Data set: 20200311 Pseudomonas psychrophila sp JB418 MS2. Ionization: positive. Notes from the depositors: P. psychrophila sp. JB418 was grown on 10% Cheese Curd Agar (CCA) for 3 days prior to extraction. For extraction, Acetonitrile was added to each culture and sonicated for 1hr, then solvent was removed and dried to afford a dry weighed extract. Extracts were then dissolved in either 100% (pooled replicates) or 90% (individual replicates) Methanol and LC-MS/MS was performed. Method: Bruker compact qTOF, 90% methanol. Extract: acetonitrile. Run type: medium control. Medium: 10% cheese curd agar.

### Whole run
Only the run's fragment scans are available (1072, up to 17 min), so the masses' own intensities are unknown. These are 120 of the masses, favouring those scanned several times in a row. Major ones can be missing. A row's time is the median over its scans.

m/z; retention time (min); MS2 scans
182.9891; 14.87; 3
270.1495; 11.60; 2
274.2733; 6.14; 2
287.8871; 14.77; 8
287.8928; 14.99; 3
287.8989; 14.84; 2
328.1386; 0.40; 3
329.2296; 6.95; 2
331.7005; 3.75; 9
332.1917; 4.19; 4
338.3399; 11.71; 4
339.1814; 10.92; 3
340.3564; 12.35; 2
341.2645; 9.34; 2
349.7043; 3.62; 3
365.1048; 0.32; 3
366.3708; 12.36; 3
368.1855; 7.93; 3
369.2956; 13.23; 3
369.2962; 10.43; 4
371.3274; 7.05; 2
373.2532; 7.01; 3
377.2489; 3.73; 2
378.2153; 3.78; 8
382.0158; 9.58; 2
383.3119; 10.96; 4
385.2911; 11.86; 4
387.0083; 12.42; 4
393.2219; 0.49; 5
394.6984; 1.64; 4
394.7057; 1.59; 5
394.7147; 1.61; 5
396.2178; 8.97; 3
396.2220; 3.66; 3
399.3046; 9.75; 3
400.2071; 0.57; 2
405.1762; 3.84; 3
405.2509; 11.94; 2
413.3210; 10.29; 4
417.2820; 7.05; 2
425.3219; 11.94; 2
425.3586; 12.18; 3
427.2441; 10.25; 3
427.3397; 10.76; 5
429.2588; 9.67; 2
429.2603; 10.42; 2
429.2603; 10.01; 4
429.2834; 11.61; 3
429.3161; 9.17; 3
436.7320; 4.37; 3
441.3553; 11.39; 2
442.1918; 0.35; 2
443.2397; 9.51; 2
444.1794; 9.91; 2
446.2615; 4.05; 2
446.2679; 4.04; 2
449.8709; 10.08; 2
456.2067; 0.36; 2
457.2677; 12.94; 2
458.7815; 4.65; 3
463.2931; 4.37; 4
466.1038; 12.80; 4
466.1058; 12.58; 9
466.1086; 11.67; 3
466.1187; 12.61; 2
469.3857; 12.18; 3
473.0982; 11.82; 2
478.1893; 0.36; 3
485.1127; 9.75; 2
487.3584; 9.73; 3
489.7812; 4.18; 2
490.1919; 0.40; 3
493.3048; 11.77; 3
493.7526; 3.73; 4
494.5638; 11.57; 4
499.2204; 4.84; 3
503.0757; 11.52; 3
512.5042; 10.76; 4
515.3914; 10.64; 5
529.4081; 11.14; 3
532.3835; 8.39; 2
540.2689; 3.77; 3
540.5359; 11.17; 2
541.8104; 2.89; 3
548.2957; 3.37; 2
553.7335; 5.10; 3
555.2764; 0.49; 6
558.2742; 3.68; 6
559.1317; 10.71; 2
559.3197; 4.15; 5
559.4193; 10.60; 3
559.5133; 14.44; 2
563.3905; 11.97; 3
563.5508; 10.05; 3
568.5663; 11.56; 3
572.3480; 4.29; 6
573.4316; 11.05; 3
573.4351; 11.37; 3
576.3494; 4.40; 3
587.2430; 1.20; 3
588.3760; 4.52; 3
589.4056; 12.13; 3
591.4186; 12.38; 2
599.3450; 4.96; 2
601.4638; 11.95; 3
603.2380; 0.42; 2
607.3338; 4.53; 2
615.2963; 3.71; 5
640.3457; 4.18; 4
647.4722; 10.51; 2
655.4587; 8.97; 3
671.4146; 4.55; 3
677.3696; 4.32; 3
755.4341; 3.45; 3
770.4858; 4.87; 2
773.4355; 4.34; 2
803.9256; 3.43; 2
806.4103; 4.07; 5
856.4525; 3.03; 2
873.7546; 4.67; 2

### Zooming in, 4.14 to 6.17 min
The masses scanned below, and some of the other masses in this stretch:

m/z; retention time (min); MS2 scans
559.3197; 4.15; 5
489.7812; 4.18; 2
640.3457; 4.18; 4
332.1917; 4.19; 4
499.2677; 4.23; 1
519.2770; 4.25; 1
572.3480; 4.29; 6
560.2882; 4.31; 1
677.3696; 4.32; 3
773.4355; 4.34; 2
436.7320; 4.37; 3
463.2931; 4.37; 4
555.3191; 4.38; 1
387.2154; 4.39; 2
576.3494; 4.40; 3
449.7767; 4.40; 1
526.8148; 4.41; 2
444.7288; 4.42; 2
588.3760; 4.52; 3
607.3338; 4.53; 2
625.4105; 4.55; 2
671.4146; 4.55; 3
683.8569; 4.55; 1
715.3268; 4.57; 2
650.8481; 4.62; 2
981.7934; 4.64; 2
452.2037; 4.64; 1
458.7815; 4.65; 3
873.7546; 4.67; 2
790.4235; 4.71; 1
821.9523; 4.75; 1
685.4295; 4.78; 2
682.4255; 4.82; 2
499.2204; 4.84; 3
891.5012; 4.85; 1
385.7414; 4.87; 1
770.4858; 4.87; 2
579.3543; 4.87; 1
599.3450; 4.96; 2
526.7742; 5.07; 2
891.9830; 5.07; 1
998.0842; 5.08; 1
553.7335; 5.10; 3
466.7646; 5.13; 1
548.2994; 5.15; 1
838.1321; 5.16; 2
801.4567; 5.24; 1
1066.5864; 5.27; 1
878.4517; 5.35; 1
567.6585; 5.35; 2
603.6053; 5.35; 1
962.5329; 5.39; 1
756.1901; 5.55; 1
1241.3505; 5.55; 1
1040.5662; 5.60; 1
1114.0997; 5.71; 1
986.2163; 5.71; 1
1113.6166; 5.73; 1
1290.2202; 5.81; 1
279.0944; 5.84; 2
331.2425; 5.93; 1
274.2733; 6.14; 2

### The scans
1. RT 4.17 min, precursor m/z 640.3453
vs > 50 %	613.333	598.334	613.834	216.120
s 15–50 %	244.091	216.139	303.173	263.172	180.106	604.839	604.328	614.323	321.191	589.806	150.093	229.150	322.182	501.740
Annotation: Losses from the precursor: HCN to 613.333, C2H2O to 598.334.

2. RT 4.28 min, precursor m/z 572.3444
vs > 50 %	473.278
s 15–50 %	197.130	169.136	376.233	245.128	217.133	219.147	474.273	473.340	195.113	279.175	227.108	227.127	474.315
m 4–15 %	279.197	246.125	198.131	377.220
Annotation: Best ion formula, uncertain: C30H46N5O6+.
Ranked candidates for C30H45N5O6 [M+H]+: CC(C)CC(NC(=O)C(Cc1ccccc1)NC(=O)C1CCCN1C(=O)C1CCCN1C(=O)C(N)C(C)C)C(=O)O (0.10); none of these (0.90)
Assigned peaks: m/z 195.113 C10H15N2O2+; m/z 217.133 C13H17N2O+; m/z 227.108 C15H15O2+; m/z 227.127 C12H19O4+; m/z 245.128 C14H17N2O2+; m/z 279.175 C20H23O+; m/z 279.197 C17H27O3+; m/z 376.233 C19H30N5O3+; m/z 473.340 C28H45N2O4+

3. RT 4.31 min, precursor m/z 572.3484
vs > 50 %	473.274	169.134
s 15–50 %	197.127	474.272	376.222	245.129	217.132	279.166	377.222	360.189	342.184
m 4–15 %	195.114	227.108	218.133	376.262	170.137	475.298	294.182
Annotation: C30H46N5O6+; most likely C30H45N5O6 as [M+H]+. No structure assigned. This scan alone may not settle the call.
Ranked candidates for C30H45N5O6 [M+H]+: CC(C)CC(NC(=O)C(Cc1ccccc1)NC(=O)C1CCCN1C(=O)C1CCCN1C(=O)C(N)C(C)C)C(=O)O (0.22); none of these (0.78)
Assigned peaks: m/z 169.134 C9H17N2O+; m/z 197.127 C10H17N2O2+; m/z 245.129 C14H17N2O2+; m/z 279.166 C10H23N4O5+; m/z 294.182 C15H24N3O3+; m/z 342.184 C21H26O4+•; m/z 376.222 C20H30N3O4+; m/z 377.222 C24H29N2O2+; m/z 473.274 C25H37N4O5+

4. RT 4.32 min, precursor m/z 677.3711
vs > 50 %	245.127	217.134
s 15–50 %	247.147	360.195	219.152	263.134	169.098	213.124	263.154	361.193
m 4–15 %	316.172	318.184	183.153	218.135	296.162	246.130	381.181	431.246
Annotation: Tentatively CC(NC(=O)C(NC(=O)C(N)Cc1ccccc1)C(C)C)C(=O)N1CCCC1C(=O)NC(Cc1ccccc1)C(=O)N1CCCC1C(=O)O or a related isomer (C36H48N6O7, [M+H]+). This scan alone may not settle the call.
Assigned peaks: m/z 169.098 C8H13N2O2+; m/z 213.124 C10H17N2O3+; m/z 217.134 C13H17N2O+; m/z 245.127 C14H17N2O2+; m/z 247.147 C19H19+; m/z 263.134 C9H19N4O5+; m/z 263.154 C18H19N2+; m/z 316.172 C13H24N4O5+•; m/z 318.184 C22H24NO+; m/z 360.195 C24H26NO2+; m/z 431.246 C26H31N4O2+

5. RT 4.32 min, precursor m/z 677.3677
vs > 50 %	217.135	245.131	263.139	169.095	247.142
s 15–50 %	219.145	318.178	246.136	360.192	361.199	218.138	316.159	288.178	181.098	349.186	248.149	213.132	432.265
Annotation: [M+H]+ of C36H48N6O7; probably CC(NC(=O)C(NC(=O)C(N)Cc1ccccc1)C(C)C)C(=O)N1CCCC1C(=O)NC(Cc1ccccc1)C(=O)N1CCCC1C(=O)O or a near isomer.
Assigned peaks: m/z 169.095 C6H11N5O+•; m/z 181.098 C9H13N2O2+; m/z 217.135 C13H17N2O+; m/z 219.145 C8H19N4O3+; m/z 245.131 C19H17+; m/z 263.139 C14H19N2O3+; m/z 316.159 C12H22N5O5+; m/z 349.186 C17H25N4O4+; m/z 360.192 C19H26N3O4+

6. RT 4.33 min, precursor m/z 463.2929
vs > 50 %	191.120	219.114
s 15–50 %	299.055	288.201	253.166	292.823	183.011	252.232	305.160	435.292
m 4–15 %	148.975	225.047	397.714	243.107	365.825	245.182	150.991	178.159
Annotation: Best ion formula, uncertain: C24H39N4O5+. This scan alone may not settle the call. Some main peaks are unassigned, so the spectrum may be mixed.

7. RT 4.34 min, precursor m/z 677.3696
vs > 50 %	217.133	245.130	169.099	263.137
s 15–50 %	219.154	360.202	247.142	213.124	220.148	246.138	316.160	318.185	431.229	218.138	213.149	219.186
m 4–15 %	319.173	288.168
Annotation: Tentatively CC(NC(=O)C(NC(=O)C(N)Cc1ccccc1)C(C)C)C(=O)N1CCCC1C(=O)NC(Cc1ccccc1)C(=O)N1CCCC1C(=O)O or a related isomer (C36H48N6O7, [M+H]+). This scan alone may not settle the call.
Assigned peaks: m/z 213.124 C10H17N2O3+; m/z 213.149 C12H21O3+; m/z 217.133 C13H17N2O+; m/z 219.186 C14H23N2+; m/z 245.130 C14H17N2O2+; m/z 316.160 C12H22N5O5+; m/z 318.185 C22H24NO+; m/z 431.229 C22H31N4O5+

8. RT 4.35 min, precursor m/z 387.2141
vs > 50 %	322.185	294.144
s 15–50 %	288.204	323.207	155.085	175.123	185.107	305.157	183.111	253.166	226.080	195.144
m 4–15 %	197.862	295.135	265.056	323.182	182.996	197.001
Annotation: Low-mass fragments fit 155.085 C12H11+. Formula candidates: C18H31N2O7+ 0.18.

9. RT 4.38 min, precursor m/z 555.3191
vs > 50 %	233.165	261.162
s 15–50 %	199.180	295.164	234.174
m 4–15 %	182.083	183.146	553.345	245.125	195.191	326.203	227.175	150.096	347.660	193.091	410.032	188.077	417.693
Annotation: Best ion formula, uncertain: C30H43N4O6+.
Assigned peaks: m/z 182.083 C12H10N2+•; m/z 199.180 C11H23N2O+; m/z 227.175 C12H23N2O2+; m/z 233.165 C14H21N2O+; m/z 234.174 C14H22N2O+•; m/z 245.125 C9H17N4O4+; m/z 261.162 C20H21+; m/z 295.164 C15H23N2O4+

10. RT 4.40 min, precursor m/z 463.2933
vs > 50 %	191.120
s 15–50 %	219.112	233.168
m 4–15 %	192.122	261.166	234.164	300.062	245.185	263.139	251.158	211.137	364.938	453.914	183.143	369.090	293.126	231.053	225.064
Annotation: Best ion formula, uncertain: C24H39N4O5+.

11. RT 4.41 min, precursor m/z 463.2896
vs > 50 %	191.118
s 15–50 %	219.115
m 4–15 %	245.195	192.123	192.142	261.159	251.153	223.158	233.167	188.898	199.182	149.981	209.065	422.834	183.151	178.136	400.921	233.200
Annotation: C24H39N4O5+; most likely C24H38N4O5 as [M+H]+. No structure assigned. This scan alone may not settle the call.
Assigned peaks: m/z 191.118 C11H15N2O+; m/z 233.200 C15H25N2+; m/z 251.153 C17H19N2+; m/z 261.159 C15H21N2O2+

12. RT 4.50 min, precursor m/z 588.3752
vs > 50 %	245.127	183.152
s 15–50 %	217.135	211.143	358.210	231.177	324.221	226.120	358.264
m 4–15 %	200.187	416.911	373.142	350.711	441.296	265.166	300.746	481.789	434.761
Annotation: Best ion formula, uncertain: C31H50N5O6+.

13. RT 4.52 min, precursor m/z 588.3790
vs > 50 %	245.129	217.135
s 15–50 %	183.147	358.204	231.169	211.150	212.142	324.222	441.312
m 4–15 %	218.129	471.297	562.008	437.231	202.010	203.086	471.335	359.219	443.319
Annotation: Best ion formula, uncertain: C31H50N5O6+. This scan alone may not settle the call.
Ranked candidates for C31H49N5O6 [M+H]+: CCC(C)C(NC(=O)C(NC(=O)C1CCCN1C(=O)C(N)Cc1ccccc1)C(C)CC)C(=O)NC(C(=O)O)C(C)C (0.06); CCC(C)C(NC(=O)C1CCCN1C(=O)C(N)Cc1ccccc1)C(=O)NC(CC(C)C)C(=O)NC(C(=O)O)C(C)C (0.05); CCC(C)C(NC(=O)C1CCCN1C(=O)C(N)Cc1ccccc1)C(=O)NC(C(=O)NC(CC(C)C)C(=O)O)C(C)C (in silico) (0.03); none of these (0.86)
Assigned peaks: m/z 202.010 C5H4N3O6+; m/z 203.086 C16H11+; m/z 212.142 C15H18N+; m/z 217.135 C13H17N2O+; m/z 218.129 C12H16N3O+; m/z 245.129 C14H17N2O2+; m/z 324.222 C12H30N5O5+; m/z 359.219 C17H31N2O6+; m/z 441.312 C27H41N2O3+; m/z 443.319 C29H39N4+; m/z 471.297 C26H39N4O4+

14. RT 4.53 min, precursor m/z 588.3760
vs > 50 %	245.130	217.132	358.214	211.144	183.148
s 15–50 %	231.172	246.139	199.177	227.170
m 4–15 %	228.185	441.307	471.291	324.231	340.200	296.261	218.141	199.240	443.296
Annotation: The ion is C31H50N5O6+. Class: Polypeptides.
Assigned peaks: m/z 211.144 C11H19N2O2+; m/z 231.172 C14H21N3+•; m/z 246.139 C19H18+•; m/z 324.231 C22H30NO+; m/z 441.307 C22H41N4O5+

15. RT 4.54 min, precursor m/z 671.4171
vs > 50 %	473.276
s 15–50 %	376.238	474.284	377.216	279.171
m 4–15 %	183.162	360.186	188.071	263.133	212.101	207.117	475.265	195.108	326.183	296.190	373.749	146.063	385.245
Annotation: Tentatively CC(C)CC(NC(=O)C(Cc1ccccc1)NC(=O)C1CCCN1C(=O)C1CCCN1C(=O)C(NC(=O)C(N)C(C)C)C(C)C)C(=O)O or a related isomer (C35H54N6O7, [M+H]+). Class: Polypeptides. This scan alone may not settle the call.
Assigned peaks: m/z 188.071 C11H10NO2+; m/z 195.108 C5H15N4O4+; m/z 207.117 C16H15+; m/z 263.133 C9H19N4O5+; m/z 279.171 C15H23N2O3+; m/z 326.183 C14H24N5O4+; m/z 360.186 C14H26N5O6+; m/z 376.238 C24H30N3O+; m/z 385.245 C18H33N4O5+; m/z 473.276 C25H37N4O5+; m/z 474.284 C27H40NO6+; m/z 475.265 C23H35N6O5+

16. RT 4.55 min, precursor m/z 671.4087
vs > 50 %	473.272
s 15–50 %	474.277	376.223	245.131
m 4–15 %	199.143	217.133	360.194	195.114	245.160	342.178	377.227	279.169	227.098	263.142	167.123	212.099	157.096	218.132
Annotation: Tentatively CC(C)CC(NC(=O)C(Cc1ccccc1)NC(=O)C1CCCN1C(=O)C1CCCN1C(=O)C(NC(=O)C(N)C(C)C)C(C)C)C(=O)O or a related isomer (C35H54N6O7, [M+H]+). Class: Polypeptides.
Assigned peaks: m/z 199.143 C10H19N2O2+; m/z 217.133 C13H17N2O+; m/z 227.098 C5H15N4O6+; m/z 245.131 C19H17+; m/z 245.160 C10H21N4O3+; m/z 263.142 C19H19O+; m/z 279.169 C15H23N2O3+; m/z 342.178 C14H24N5O5+; m/z 376.223 C20H30N3O4+

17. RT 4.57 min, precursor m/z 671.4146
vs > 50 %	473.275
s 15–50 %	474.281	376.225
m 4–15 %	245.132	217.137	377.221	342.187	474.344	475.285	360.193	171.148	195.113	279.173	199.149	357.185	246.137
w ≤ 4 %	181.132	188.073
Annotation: Tentatively CC(C)CC(NC(=O)C(Cc1ccccc1)NC(=O)C1CCCN1C(=O)C1CCCN1C(=O)C(NC(=O)C(N)C(C)C)C(C)C)C(=O)O or a related isomer (C35H54N6O7, [M+H]+). Class: Polypeptides.
Assigned peaks: m/z 171.148 C9H19N2O+; m/z 195.113 C10H15N2O2+; m/z 199.149 C15H19+; m/z 245.132 C19H17+; m/z 342.187 C24H24NO+; m/z 377.221 C24H29N2O2+

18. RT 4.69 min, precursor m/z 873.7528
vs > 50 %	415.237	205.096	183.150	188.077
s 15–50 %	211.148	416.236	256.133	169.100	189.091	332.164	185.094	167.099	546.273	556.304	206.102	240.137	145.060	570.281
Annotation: Low-mass fragments fit 145.060 C5H9N2O3+.

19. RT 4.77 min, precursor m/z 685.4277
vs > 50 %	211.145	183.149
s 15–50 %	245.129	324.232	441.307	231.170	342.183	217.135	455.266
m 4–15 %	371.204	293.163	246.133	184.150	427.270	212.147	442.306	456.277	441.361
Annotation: Tentatively CCC(C)C(NC(=O)C(NC(=O)C1CCCN1C(=O)C(Cc1ccccc1)NC(=O)C1CCCN1)C(C)CC)C(=O)NC(C(=O)O)C(C)C or a related isomer (C36H56N6O7, [M+H]+). Class: Polypeptides.
Ranked candidates for C36H56N6O7 [M+H]+: CCC(C)C(NC(=O)C(NC(=O)C1CCCN1C(=O)C(Cc1ccccc1)NC(=O)C1CCCN1)C(C)CC)C(=O)NC(C(=O)O)C(C)C (0.15); none of these (0.85)
Assigned peaks: m/z 183.149 C10H19N2O+; m/z 211.145 C11H19N2O2+; m/z 231.170 C11H23N2O3+; m/z 245.129 C14H17N2O2+; m/z 293.163 C19H21N2O+; m/z 324.232 C22H30NO+; m/z 441.307 C22H41N4O5+; m/z 441.361 C27H45N4O+; m/z 442.306 C26H40N3O3+; m/z 455.266 C25H35N4O4+; m/z 456.277 C27H38NO5+

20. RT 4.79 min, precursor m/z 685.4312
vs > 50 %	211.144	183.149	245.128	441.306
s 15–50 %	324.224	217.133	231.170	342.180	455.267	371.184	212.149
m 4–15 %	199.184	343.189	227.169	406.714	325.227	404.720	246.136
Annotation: Tentatively CCC(C)C(NC(=O)C(NC(=O)C1CCCN1C(=O)C(Cc1ccccc1)NC(=O)C1CCCN1)C(C)CC)C(=O)NC(C(=O)O)C(C)C or a related isomer (C36H56N6O7, [M+H]+). Class: Polypeptides.
Ranked candidates for C36H56N6O7 [M+H]+: CCC(C)C(NC(=O)C(NC(=O)C1CCCN1C(=O)C(Cc1ccccc1)NC(=O)C1CCCN1)C(C)CC)C(=O)NC(C(=O)O)C(C)C (0.15); none of these (0.85)
Assigned peaks: m/z 183.149 C10H19N2O+; m/z 211.144 C11H19N2O2+; m/z 217.133 C13H17N2O+; m/z 231.170 C11H23N2O3+; m/z 245.128 C14H17N2O2+; m/z 324.224 C12H30N5O5+; m/z 342.180 C19H24N3O3+; m/z 455.267 C25H35N4O4+

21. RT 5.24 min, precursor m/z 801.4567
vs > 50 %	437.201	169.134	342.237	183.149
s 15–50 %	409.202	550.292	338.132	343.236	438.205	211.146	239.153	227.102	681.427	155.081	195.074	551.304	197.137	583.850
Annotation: Low-mass fragments fit 169.134 C9H17N2O+.

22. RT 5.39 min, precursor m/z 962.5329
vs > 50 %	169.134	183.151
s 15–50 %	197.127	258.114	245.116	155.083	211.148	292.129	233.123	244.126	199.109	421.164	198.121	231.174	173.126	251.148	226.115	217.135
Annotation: Low-mass fragments fit 169.134 C9H17N2O+.

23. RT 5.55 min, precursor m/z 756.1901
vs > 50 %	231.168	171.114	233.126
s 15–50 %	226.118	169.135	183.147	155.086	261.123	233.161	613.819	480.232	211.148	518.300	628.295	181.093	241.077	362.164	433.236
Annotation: Low-mass fragments fit 155.086 C12H11+.

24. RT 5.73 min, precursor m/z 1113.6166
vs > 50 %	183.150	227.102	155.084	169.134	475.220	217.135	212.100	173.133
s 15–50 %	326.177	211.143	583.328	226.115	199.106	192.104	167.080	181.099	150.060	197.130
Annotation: Low-mass fragments fit 173.133 C13H17+, 169.134 C9H17N2O+.

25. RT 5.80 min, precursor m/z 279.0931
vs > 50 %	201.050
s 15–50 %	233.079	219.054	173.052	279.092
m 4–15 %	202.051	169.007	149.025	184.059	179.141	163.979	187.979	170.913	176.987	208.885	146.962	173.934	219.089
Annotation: Best ion formula, uncertain: C18H16OP+. Some main peaks are unassigned, so the spectrum may be mixed.

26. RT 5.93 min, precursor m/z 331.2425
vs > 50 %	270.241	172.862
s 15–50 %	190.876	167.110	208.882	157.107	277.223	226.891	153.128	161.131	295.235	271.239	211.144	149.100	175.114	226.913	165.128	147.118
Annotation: Low-mass fragments fit 153.128 C10H17O+.

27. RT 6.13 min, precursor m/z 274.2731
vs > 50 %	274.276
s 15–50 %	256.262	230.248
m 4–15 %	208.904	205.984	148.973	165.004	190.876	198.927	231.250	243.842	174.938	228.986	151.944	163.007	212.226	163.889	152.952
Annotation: Losses from the precursor: H2O to 256.262. Formula candidates: C16H36NO2+ 0.20.

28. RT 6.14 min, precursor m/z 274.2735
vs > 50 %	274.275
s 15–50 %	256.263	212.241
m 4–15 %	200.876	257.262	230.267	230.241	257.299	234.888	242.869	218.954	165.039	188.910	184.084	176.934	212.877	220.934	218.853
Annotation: Best ion formula, uncertain: C16H36NO2+.

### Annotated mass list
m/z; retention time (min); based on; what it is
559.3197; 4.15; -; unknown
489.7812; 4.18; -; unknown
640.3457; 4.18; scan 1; unknown
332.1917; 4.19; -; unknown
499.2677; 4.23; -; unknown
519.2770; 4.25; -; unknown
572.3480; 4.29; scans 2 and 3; probably C30H45N5O6 [M+H]+
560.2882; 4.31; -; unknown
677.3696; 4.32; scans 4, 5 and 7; likely CC(NC(=O)C(NC(=O)C(N)Cc1ccccc1)C(C)C)C(=O)N1CCCC1C(=O)NC(Cc1ccccc1)C(=O)N1CCCC1C(=O)O or an isomer, C36H48N6O7 [M+H]+
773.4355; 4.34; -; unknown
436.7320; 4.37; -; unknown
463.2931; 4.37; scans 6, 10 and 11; probably C24H38N4O5 [M+H]+
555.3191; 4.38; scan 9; tentatively C30H43N4O6+
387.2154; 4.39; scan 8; unknown
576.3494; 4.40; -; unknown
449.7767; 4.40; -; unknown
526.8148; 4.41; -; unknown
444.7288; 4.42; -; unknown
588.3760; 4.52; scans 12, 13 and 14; tentatively C31H50N5O6+
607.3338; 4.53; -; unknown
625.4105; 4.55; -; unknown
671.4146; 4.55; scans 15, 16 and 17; tentatively CC(C)CC(NC(=O)C(Cc1ccccc1)NC(=O)C1CCCN1C(=O)C1CCCN1C(=O)C(NC(=O)C(N)C(C)C)C(C)C)C(=O)O or an isomer, C35H54N6O7 [M+H]+
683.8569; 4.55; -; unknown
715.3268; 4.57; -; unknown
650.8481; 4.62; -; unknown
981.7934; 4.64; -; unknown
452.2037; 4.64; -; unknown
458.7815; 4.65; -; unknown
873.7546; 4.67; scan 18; unknown
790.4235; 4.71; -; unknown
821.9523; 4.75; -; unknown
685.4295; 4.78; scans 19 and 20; tentatively CCC(C)C(NC(=O)C(NC(=O)C1CCCN1C(=O)C(Cc1ccccc1)NC(=O)C1CCCN1)C(C)CC)C(=O)NC(C(=O)O)C(C)C or an isomer, C36H56N6O7 [M+H]+
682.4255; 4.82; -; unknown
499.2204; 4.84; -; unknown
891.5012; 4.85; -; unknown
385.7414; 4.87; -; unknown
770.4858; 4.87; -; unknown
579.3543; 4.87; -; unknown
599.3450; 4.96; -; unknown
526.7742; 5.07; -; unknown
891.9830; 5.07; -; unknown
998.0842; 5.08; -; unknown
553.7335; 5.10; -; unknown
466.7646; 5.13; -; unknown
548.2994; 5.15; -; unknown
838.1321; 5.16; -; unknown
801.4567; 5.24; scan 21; unknown
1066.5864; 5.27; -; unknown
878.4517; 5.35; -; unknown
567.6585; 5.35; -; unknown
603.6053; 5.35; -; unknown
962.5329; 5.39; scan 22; unknown
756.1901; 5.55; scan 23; unknown
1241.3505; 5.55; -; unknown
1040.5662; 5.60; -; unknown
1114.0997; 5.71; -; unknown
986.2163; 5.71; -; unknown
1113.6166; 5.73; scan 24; unknown
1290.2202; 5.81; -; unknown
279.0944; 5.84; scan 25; tentatively C18H16OP+ (the spectrum may be mixed)
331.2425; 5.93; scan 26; unknown
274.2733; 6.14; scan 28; tentatively C16H36NO2+